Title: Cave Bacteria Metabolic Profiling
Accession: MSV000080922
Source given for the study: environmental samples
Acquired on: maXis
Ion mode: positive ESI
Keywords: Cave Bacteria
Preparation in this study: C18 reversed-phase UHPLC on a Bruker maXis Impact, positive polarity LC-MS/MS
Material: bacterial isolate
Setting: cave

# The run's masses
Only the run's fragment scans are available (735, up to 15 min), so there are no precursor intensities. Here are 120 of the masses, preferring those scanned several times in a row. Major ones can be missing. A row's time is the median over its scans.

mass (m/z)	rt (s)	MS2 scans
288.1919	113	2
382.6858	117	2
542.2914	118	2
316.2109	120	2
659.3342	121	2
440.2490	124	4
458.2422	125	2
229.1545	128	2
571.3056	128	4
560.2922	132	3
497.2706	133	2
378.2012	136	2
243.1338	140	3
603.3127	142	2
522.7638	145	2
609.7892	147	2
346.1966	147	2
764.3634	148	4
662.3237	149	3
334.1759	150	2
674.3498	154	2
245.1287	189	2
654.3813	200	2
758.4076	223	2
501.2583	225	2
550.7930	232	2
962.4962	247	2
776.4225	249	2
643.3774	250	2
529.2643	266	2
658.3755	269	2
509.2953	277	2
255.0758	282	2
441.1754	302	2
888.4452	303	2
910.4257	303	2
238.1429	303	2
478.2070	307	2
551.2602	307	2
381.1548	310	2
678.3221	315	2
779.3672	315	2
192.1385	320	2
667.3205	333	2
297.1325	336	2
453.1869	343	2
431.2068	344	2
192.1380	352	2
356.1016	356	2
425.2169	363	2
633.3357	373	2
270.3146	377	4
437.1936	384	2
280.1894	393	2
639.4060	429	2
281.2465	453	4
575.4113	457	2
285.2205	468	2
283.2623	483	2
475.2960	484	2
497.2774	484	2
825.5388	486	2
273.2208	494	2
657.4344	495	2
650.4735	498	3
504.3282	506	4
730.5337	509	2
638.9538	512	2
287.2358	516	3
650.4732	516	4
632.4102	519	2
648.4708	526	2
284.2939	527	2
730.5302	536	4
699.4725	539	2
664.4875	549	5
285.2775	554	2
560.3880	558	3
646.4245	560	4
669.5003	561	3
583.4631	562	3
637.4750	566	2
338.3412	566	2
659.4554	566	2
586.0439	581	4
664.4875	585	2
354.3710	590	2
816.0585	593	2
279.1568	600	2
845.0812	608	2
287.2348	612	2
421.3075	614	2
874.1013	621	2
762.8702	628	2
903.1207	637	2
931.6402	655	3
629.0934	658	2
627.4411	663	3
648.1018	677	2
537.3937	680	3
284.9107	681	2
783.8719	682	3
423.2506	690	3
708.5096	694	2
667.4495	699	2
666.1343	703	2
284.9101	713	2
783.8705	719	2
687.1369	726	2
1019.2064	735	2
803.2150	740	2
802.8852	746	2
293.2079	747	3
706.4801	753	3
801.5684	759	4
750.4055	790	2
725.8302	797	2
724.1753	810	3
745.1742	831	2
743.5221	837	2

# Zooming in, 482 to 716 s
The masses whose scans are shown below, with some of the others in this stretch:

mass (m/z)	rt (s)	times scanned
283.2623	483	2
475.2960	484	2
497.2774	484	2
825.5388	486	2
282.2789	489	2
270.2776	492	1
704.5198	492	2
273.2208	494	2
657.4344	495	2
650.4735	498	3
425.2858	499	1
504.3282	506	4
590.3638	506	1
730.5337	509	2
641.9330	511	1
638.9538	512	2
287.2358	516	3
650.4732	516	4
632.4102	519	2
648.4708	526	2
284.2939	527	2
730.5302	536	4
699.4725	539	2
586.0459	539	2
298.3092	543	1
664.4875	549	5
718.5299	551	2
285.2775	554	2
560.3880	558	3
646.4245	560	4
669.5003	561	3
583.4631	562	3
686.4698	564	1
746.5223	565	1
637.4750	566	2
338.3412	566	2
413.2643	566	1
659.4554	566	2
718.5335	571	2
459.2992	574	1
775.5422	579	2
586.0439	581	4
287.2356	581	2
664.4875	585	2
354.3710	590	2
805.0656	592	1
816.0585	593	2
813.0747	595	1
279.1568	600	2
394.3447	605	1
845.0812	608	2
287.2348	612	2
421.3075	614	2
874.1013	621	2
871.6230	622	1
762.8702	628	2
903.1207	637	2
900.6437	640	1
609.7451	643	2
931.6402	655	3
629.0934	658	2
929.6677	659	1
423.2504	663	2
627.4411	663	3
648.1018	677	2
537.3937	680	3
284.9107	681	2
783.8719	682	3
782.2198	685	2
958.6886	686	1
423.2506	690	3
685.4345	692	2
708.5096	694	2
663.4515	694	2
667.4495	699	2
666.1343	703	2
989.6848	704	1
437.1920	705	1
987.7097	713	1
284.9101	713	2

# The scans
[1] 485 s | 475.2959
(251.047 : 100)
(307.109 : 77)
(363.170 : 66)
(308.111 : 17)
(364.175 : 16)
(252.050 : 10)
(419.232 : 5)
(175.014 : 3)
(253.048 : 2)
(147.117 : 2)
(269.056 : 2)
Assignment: C28H44O4P+; most likely C28H43O4P as [M+H]+. No structure assigned. Likely class: Organic phosphoric acids and derivatives.
Peaks:
307.109 = C16H20O4P+
363.170 = C20H28O4P+
419.232 = C24H36O4P+ (loss of C4H8)

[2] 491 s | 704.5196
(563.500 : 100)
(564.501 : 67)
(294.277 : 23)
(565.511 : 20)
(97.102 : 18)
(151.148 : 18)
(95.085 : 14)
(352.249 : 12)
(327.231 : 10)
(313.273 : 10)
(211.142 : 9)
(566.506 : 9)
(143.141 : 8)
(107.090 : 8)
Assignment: Fragments are those of a phosphatidylethanolamine. Mass fits PE 33:1, C38H74NO8P, as [M+H]+.
Peaks:
95.085 = C7H11+
97.102 = C7H13+
143.141 = C9H19O+
151.148 = C11H19+
294.277 = C19H36NO+
313.273 = C19H37O3+
352.249 = C20H34NO4+
563.500 = C36H67O4+
564.501 = C35H66NO4+

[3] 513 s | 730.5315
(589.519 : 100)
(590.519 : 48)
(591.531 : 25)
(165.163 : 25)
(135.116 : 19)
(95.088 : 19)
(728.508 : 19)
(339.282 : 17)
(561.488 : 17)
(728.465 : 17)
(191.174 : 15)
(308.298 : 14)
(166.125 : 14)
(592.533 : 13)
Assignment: Ion formula probably C40H77NO8P+.
Peaks:
135.116 = C10H15+
165.163 = C12H21+
308.298 = C20H38NO+
561.488 = C36H65O4+
589.519 = C38H69O4+
592.533 = C37H70NO4+

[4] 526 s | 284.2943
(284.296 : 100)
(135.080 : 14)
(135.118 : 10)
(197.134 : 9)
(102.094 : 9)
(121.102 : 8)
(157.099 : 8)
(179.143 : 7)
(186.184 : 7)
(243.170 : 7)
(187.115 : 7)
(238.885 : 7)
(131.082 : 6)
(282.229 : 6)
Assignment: Ion formula probably C18H38NO+. A better scan would help confirm this.

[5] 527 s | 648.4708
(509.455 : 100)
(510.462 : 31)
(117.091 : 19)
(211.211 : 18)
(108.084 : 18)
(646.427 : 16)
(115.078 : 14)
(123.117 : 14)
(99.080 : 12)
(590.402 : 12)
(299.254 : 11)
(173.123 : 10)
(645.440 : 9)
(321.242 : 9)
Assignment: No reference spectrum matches. Formula: undetermined.

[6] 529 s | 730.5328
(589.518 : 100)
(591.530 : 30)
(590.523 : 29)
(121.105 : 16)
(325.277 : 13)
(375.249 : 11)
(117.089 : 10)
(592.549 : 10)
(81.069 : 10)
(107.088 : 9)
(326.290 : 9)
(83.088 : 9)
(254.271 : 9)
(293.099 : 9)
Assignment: Ion formula probably C40H77NO8P+.
Peaks:
81.069 = C6H9+
589.518 = C38H69O4+

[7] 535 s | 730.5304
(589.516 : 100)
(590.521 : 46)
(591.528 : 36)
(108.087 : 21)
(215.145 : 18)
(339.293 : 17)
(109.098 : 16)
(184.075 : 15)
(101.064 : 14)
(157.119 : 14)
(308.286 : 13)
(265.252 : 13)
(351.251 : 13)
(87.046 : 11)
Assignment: Ion formula probably C40H77NO8P+.
Peaks:
215.145 = C15H19O+
265.252 = C18H33O+
351.251 = C21H35O4+
589.516 = C38H69O4+

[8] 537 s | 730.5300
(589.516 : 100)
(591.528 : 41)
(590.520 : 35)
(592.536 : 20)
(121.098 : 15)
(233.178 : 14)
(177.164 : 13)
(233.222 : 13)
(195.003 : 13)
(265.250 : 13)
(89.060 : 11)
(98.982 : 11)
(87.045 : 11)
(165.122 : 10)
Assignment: Ion formula probably C40H77NO8P+.
Peaks:
87.045 = C4H7O2+
98.982 = H4O4P+
177.164 = C13H21+
589.516 = C38H69O4+

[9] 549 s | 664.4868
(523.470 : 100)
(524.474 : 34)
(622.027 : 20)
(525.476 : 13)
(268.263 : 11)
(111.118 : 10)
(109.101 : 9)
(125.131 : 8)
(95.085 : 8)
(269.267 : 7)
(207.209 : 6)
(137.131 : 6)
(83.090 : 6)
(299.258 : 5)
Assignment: [M+H]+ of PE 30:0, C35H70NO8P.
Peaks:
95.085 = C7H11+
109.101 = C8H13+
111.118 = C8H15+
125.131 = C9H17+
137.131 = C10H17+
207.209 = C15H27+
268.263 = C17H34NO+
299.258 = C18H35O3+
523.470 = C33H63O4+

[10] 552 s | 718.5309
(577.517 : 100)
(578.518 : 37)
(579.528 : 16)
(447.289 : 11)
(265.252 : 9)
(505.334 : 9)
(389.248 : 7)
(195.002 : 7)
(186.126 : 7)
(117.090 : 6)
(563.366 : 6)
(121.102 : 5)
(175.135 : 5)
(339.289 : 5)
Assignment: C39H77NO8P+; most likely C39H76NO8P as [M+H]+. No structure assigned. Likely class: Glycerophospholipids.
Peaks:
117.090 = C6H13O2+
121.102 = C9H13+
265.252 = C18H33O+
339.289 = C21H39O3+
447.289 = C23H44O6P+
505.334 = C26H50O7P+
563.366 = C29H56O8P+
577.517 = C37H69O4+

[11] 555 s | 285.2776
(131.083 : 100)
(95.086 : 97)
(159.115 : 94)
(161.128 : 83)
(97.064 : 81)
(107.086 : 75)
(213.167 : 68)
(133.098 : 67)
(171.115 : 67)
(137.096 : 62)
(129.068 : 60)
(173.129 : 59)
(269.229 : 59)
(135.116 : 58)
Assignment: Ion formula probably C18H37O2+. A better scan would help confirm this. Much of the strong signal is not assigned to this ion.

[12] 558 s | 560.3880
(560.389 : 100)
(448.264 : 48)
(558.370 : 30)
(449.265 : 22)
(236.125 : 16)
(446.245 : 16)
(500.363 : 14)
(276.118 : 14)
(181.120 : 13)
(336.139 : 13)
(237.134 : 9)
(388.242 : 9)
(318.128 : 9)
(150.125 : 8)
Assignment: C31H55NNaO6+; most likely C31H55NO6 as [M+Na]+. No structure assigned. A better scan would help confirm this.
Peaks:
150.125 = C8H17NNa+
237.134 = C10H21O6+
276.118 = C13H19NNaO4+
318.128 = C15H21NNaO5+
336.139 = C15H23NNaO6+
388.242 = C21H35NNaO4+
448.264 = C23H39NNaO6+
560.389 = precursor

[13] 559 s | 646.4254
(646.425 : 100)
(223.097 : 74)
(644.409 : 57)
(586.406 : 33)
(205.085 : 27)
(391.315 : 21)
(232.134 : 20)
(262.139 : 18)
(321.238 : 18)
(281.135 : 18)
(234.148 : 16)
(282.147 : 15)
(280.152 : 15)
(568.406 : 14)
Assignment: Ion formula probably C35H61NNaO8+. A better scan would help confirm this.
Peaks:
223.097 = C12H15O4+
262.139 = C13H21NNaO3+
321.238 = C18H34NaO3+
391.315 = C23H44NaO3+
568.406 = C35H54NO5+
586.406 = C33H57NNaO6+ (loss of C2H4O2)
646.425 = precursor

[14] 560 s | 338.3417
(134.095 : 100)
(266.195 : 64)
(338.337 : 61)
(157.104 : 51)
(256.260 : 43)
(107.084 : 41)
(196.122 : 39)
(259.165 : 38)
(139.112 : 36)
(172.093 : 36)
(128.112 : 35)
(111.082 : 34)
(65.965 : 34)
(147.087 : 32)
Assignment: Composition C22H44NO+; not identified further. A better scan would help confirm this.

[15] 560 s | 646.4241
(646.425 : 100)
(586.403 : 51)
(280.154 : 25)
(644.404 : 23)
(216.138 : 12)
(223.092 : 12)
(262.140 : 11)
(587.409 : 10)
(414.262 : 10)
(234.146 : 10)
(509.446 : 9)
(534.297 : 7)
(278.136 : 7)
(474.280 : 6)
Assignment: Ion formula probably C35H61NNaO8+. A better scan would help confirm this.
Peaks:
223.092 = C10H16NaO4+
234.146 = C12H21NNaO2+
262.140 = C13H21NNaO3+
414.262 = C23H37NNaO4+
474.280 = C25H41NNaO6+
586.403 = C33H57NNaO6+ (loss of C2H4O2)
646.425 = precursor

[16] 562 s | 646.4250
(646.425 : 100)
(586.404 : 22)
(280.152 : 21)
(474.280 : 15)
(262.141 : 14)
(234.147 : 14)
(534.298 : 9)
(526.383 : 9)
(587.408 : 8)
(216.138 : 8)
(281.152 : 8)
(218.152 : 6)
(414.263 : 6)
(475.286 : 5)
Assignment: Ion formula probably C35H61NNaO8+.
Peaks:
414.263 = C23H37NNaO4+
474.280 = C25H41NNaO6+
534.298 = C27H45NNaO8+
586.404 = C33H57NNaO6+ (loss of C2H4O2)
646.425 = precursor

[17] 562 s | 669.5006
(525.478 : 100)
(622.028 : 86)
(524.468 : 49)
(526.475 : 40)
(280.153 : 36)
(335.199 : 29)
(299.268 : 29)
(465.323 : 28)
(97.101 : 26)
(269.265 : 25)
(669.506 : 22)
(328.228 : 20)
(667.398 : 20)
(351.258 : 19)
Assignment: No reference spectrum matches. Formula: undetermined. Low-mass fragments fit 97.101 C7H13+.

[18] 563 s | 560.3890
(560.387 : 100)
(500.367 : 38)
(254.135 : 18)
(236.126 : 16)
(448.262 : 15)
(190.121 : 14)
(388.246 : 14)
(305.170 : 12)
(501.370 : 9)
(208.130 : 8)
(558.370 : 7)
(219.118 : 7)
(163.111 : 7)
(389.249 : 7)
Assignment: C31H55NNaO6+; most likely C31H55NO6 as [M+Na]+. No structure assigned.
Peaks:
208.130 = C10H19NNaO2+
219.118 = C17H15+
254.135 = C11H21NNaO4+
305.170 = C16H26NaO4+
388.246 = C21H35NNaO4+
448.262 = C23H39NNaO6+
500.367 = C29H51NNaO4+ (loss of C2H4O2)
560.387 = precursor

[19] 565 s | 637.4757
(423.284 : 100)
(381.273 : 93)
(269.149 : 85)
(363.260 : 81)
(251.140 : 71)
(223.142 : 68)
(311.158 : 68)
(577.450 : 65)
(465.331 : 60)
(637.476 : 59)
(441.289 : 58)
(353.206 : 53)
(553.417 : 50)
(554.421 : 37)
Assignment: Ion formula probably C36H65N2O7+. This ion alone may not settle the call.
Peaks:
251.140 = C13H19N2O3+
269.149 = C13H21N2O4+
353.206 = C18H29N2O5+
381.273 = C21H37N2O4+
423.284 = C23H39N2O5+
441.289 = C24H41O7+
465.331 = C26H45N2O5+
554.421 = C35H56NO4+
577.450 = C35H61O6+ (loss of CH4N2O)
637.476 = precursor

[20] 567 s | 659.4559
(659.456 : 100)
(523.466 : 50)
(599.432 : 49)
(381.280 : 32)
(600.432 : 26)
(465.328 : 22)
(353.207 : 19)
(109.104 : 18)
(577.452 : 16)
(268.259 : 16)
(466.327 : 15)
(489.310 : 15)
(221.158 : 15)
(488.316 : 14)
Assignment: C36H64N2NaO7+; most likely C36H64N2O7 as [M+Na]+. No structure assigned. A better scan would help confirm this.
Peaks:
381.280 = C24H38NaO2+
466.327 = C28H45NNaO3+
599.432 = C35H60NaO6+ (loss of CH4N2O)
600.432 = C36H58NO6+
659.456 = precursor

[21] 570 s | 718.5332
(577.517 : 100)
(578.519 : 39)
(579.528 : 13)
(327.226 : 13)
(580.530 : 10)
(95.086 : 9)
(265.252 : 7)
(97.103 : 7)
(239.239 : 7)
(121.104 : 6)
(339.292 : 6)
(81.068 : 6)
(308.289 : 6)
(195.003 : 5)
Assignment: Ion formula probably C39H77NO8P+.
Peaks:
81.068 = C6H9+
95.086 = C7H11+
97.103 = C7H13+
239.239 = C16H31O+
265.252 = C18H33O+
577.517 = C37H69O4+
580.530 = C36H70NO4+

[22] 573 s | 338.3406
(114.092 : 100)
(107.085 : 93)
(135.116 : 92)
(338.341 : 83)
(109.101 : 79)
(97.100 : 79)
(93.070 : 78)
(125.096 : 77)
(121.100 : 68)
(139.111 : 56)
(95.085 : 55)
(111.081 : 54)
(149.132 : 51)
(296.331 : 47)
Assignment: C22H44NO+; most likely C22H43NO as [M+H]+. No structure assigned.
Peaks:
93.070 = C7H9+
95.085 = C7H11+
97.100 = C7H13+
107.085 = C8H11+
109.101 = C8H13+
111.081 = C7H11O+
114.092 = C6H12NO+
121.100 = C9H13+
125.096 = C8H13O+
135.116 = C10H15+
139.111 = C9H15O+
149.132 = C11H17+
296.331 = C20H42N+ (loss of C2H2O)
338.341 = precursor

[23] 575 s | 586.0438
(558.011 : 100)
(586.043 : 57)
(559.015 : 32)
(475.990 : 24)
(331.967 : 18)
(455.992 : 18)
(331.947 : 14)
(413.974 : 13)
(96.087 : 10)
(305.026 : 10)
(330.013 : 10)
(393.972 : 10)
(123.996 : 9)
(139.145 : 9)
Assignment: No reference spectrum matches. Formula: undetermined. Neutral losses: C2H4 to 558.011.

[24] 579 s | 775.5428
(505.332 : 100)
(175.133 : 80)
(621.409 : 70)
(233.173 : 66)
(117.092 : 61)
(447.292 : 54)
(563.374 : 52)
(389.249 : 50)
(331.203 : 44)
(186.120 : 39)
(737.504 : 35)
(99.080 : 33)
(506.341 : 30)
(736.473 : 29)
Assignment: Ion formula probably C42H80O10P+.
Peaks:
99.080 = C6H11O+
117.092 = C6H13O2+
175.133 = C9H19O3+
233.173 = C12H25O4+
621.409 = C32H62O9P+

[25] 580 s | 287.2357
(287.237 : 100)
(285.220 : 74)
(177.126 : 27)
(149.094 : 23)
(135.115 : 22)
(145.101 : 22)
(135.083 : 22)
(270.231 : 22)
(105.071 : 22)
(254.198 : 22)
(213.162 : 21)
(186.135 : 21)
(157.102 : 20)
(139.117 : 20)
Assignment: Ion formula probably C20H31O+.

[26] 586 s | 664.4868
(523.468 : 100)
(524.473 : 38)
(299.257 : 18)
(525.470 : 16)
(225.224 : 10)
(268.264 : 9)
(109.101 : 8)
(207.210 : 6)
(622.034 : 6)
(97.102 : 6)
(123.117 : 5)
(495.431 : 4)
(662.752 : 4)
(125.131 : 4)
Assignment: [M+H]+ of PE 30:0, C35H70NO8P.
Peaks:
97.102 = C7H13+
109.101 = C8H13+
123.117 = C9H15+
125.131 = C9H17+
207.210 = C15H27+
225.224 = C15H29O+
268.264 = C17H34NO+
299.257 = C18H35O3+
523.468 = C33H63O4+

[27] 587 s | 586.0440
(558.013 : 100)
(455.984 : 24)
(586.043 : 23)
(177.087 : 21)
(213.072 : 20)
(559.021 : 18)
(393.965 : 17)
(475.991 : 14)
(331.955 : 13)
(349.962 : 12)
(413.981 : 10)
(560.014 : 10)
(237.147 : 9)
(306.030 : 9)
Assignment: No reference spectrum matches. Ranked ion formulas (unconfirmed): C15H23N3NaO16P2+ 0.10. Neutral losses: C2H4 to 558.013.

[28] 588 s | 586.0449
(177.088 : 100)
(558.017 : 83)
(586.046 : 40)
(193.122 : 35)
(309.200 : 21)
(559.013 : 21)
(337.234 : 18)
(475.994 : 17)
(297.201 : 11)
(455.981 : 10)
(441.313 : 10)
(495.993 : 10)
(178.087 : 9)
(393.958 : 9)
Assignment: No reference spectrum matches. Formula: undetermined. Neutral losses: C2H4 to 558.017.

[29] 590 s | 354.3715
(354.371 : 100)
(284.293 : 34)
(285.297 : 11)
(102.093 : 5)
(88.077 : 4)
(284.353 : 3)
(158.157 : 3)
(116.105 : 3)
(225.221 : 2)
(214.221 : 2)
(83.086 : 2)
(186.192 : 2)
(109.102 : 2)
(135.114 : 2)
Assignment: C23H48NO+; most likely C23H47NO as [M+H]+. No structure assigned.
Peaks:
83.086 = C6H11+
88.077 = C4H10NO+
102.093 = C5H12NO+
109.102 = C8H13+
225.221 = C15H29O+
284.293 = C18H38NO+ (loss of C5H10)
354.371 = precursor
Structure candidates for C23H47NO [M+H]+, most likely first:
amylamine-C18:0, CCCCCCCCCCCCCCCCCC(=O)NCCCCC: 0.15
N-(3-methylbutyl)octadecanamide, CCCCCCCCCCCCCCCCCC(=O)NCCC(C)C: 0.10
none of these: 0.75

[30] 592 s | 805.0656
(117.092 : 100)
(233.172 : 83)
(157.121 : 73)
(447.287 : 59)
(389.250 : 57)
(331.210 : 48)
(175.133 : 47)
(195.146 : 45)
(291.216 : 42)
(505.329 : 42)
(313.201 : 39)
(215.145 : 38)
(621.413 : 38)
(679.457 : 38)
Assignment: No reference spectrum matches. Formula: undetermined.

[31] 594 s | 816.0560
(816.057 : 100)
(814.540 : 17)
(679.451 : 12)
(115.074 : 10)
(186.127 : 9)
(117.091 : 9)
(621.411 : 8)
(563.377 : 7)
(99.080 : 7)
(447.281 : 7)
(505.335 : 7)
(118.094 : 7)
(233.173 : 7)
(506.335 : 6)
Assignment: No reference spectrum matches. Formula: undetermined.

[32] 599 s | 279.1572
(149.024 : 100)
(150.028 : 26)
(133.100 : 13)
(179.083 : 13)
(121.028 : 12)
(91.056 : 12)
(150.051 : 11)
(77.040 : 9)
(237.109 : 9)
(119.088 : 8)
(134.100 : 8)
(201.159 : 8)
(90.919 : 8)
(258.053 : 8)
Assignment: Tentatively Dibutyl phthalate, CCCCOC(=O)c1ccccc1C(=O)OCCCC or a related isomer (C16H22O4, [M+H]+). Likely class: Benzene and substituted derivatives.
Peaks:
77.040 = C6H5+
91.056 = C7H7+
121.028 = C7H5O2+
133.100 = C10H13+
149.024 = C8H5O3+
Structure candidates for C16H22O4 [M+H]+, most likely first:
Dibutyl phthalate, CCCCOC(=O)c1ccccc1C(=O)OCCCC: 0.11
none of these: 0.89

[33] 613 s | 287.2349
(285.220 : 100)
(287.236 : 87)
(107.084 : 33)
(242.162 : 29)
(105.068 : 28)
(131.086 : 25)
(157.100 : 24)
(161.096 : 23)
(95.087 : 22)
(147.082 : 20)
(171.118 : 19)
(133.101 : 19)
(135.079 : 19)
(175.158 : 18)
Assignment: Ion formula probably C20H31O+. A better scan would help confirm this.

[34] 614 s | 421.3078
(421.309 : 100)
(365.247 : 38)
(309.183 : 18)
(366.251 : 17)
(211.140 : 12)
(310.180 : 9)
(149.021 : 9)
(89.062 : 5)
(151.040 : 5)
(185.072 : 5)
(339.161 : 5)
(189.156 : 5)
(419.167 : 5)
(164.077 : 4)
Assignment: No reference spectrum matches. Formula: undetermined. Neutral losses: C4H8 to 365.247.

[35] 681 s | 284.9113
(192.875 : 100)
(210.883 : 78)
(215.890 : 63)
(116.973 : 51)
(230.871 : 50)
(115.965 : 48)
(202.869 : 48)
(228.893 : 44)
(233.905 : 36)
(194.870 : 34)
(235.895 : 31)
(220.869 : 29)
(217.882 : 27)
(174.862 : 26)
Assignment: Likely inorganic or metal-containing ion. A better scan would help confirm this.

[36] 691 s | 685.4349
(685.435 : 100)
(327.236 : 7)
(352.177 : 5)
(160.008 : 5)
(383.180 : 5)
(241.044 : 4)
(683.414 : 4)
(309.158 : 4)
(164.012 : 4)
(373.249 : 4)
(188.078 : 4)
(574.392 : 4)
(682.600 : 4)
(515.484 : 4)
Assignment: Ion formula probably C42H63NaO4P+. This ion alone may not settle the call.

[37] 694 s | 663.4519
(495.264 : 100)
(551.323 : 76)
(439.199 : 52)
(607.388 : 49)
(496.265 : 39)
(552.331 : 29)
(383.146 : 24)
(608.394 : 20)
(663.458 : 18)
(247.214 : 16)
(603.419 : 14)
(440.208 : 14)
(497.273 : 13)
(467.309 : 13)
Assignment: [M+H]+ of C42H63O4P. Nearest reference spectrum Tris(2,4-di-tert-butylphenyl)phosphate, CC(C)(C)c1ccc(OP(=O)(Oc2ccc(C(C)(C)C)cc2C(C)(C)C)Oc2ccc(C(C)(C)C)cc2C(C)(C)C)c(C(C)(C)C)c1; the fit is partial, so an isomer is as likely.
Peaks:
439.199 = C26H32O4P+
495.264 = C30H40O4P+
607.388 = C38H56O4P+ (loss of C4H8)
663.458 = precursor

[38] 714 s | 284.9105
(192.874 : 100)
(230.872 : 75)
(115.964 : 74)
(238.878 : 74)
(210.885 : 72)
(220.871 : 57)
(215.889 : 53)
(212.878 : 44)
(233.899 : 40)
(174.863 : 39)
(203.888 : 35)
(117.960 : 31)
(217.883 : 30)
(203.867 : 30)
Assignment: Likely inorganic or metal-containing ion. A better scan would help confirm this.

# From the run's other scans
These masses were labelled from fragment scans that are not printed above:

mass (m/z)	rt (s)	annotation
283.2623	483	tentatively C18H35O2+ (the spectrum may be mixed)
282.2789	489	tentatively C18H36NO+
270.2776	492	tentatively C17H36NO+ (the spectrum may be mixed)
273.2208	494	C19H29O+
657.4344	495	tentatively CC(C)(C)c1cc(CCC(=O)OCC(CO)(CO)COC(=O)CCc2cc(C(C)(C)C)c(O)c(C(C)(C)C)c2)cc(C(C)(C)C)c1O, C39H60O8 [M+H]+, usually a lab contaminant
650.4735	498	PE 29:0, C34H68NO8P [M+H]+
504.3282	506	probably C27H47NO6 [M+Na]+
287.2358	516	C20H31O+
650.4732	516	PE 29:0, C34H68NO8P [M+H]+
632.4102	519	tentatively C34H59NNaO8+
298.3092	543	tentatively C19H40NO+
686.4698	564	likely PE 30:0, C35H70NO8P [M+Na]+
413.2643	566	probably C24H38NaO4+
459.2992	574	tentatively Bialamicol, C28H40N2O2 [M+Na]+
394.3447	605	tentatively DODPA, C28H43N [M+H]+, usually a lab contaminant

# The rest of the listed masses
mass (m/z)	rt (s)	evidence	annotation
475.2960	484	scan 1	probably C28H43O4P [M+H]+
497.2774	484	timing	probably [M+Na]+ of the molecule that gives 475.2960 (C28H43O4P)
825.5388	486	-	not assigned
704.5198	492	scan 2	PE 33:1, C38H74NO8P [M+H]+
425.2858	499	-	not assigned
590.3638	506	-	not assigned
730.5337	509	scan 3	tentatively C40H77NO8P+
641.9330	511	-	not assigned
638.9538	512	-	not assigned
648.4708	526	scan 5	not assigned
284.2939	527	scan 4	tentatively C18H38NO+
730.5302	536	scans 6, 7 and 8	tentatively C40H77NO8P+
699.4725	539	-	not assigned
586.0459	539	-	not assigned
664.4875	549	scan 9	PE 30:0, C35H70NO8P [M+H]+
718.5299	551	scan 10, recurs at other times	probably C39H76NO8P [M+H]+ (perhaps background, or a peak's tail)
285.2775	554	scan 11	tentatively C18H37O2+ (the spectrum may be mixed)
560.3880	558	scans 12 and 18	probably C31H55NO6 [M+Na]+
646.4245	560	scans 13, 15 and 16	tentatively C35H61NNaO8+
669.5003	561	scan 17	not assigned
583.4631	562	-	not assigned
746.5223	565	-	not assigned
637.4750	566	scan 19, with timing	probably [M+H]+ of the molecule that gives 659.4554 (C36H64N2O7)
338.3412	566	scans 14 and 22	probably C22H43NO [M+H]+
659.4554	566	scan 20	probably C36H64N2O7 [M+Na]+
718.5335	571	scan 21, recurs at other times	tentatively C39H77NO8P+ (perhaps background, or a peak's tail)
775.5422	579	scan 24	tentatively C42H80O10P+
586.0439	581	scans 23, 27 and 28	not assigned
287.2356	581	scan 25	tentatively C20H31O+
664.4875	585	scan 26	PE 30:0, C35H70NO8P [M+H]+
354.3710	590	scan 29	probably C23H47NO [M+H]+
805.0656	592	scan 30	not assigned
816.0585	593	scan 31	not assigned
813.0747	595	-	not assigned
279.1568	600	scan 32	tentatively Dibutyl phthalate or an isomer, C16H22O4 [M+H]+, usually a lab contaminant
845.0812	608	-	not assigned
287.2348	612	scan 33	tentatively C20H31O+
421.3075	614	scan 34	not assigned
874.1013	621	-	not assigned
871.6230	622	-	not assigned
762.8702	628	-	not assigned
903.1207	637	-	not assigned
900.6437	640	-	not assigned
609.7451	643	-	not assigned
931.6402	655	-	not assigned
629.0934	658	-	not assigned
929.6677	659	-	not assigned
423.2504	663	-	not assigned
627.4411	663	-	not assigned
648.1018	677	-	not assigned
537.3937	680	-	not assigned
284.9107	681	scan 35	probably an inorganic or metal-containing ion
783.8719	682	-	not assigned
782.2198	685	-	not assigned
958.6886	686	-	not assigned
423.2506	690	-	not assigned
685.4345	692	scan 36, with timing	probably [M+Na]+ of the molecule that gives 663.4515 (tentatively Tris(2,4-di-tert-butylphenyl)phosphate or an isomer), usually a lab contaminant
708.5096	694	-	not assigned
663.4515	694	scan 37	tentatively Tris(2,4-di-tert-butylphenyl)phosphate or an isomer, C42H63O4P [M+H]+, usually a lab contaminant
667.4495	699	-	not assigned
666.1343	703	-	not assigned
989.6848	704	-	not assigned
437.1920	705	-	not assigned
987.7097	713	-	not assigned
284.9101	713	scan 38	probably an inorganic or metal-containing ion

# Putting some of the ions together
- At 484 s, 2 masses probably come from one molecule, C28H43O4P: 475.2960 [M+H]+ and 497.2774 [M+Na]+.
- At 566 s, 2 masses probably come from one molecule, C36H64N2O7: 659.4554 [M+Na]+ and 637.4750 [M+H]+.
- At 694 s, 2 masses probably come from one molecule, tentatively Tris(2,4-di-tert-butylphenyl)phosphate or an isomer (C42H63O4P), usually a lab contaminant: 663.4515 [M+H]+ and 685.4345 [M+Na]+.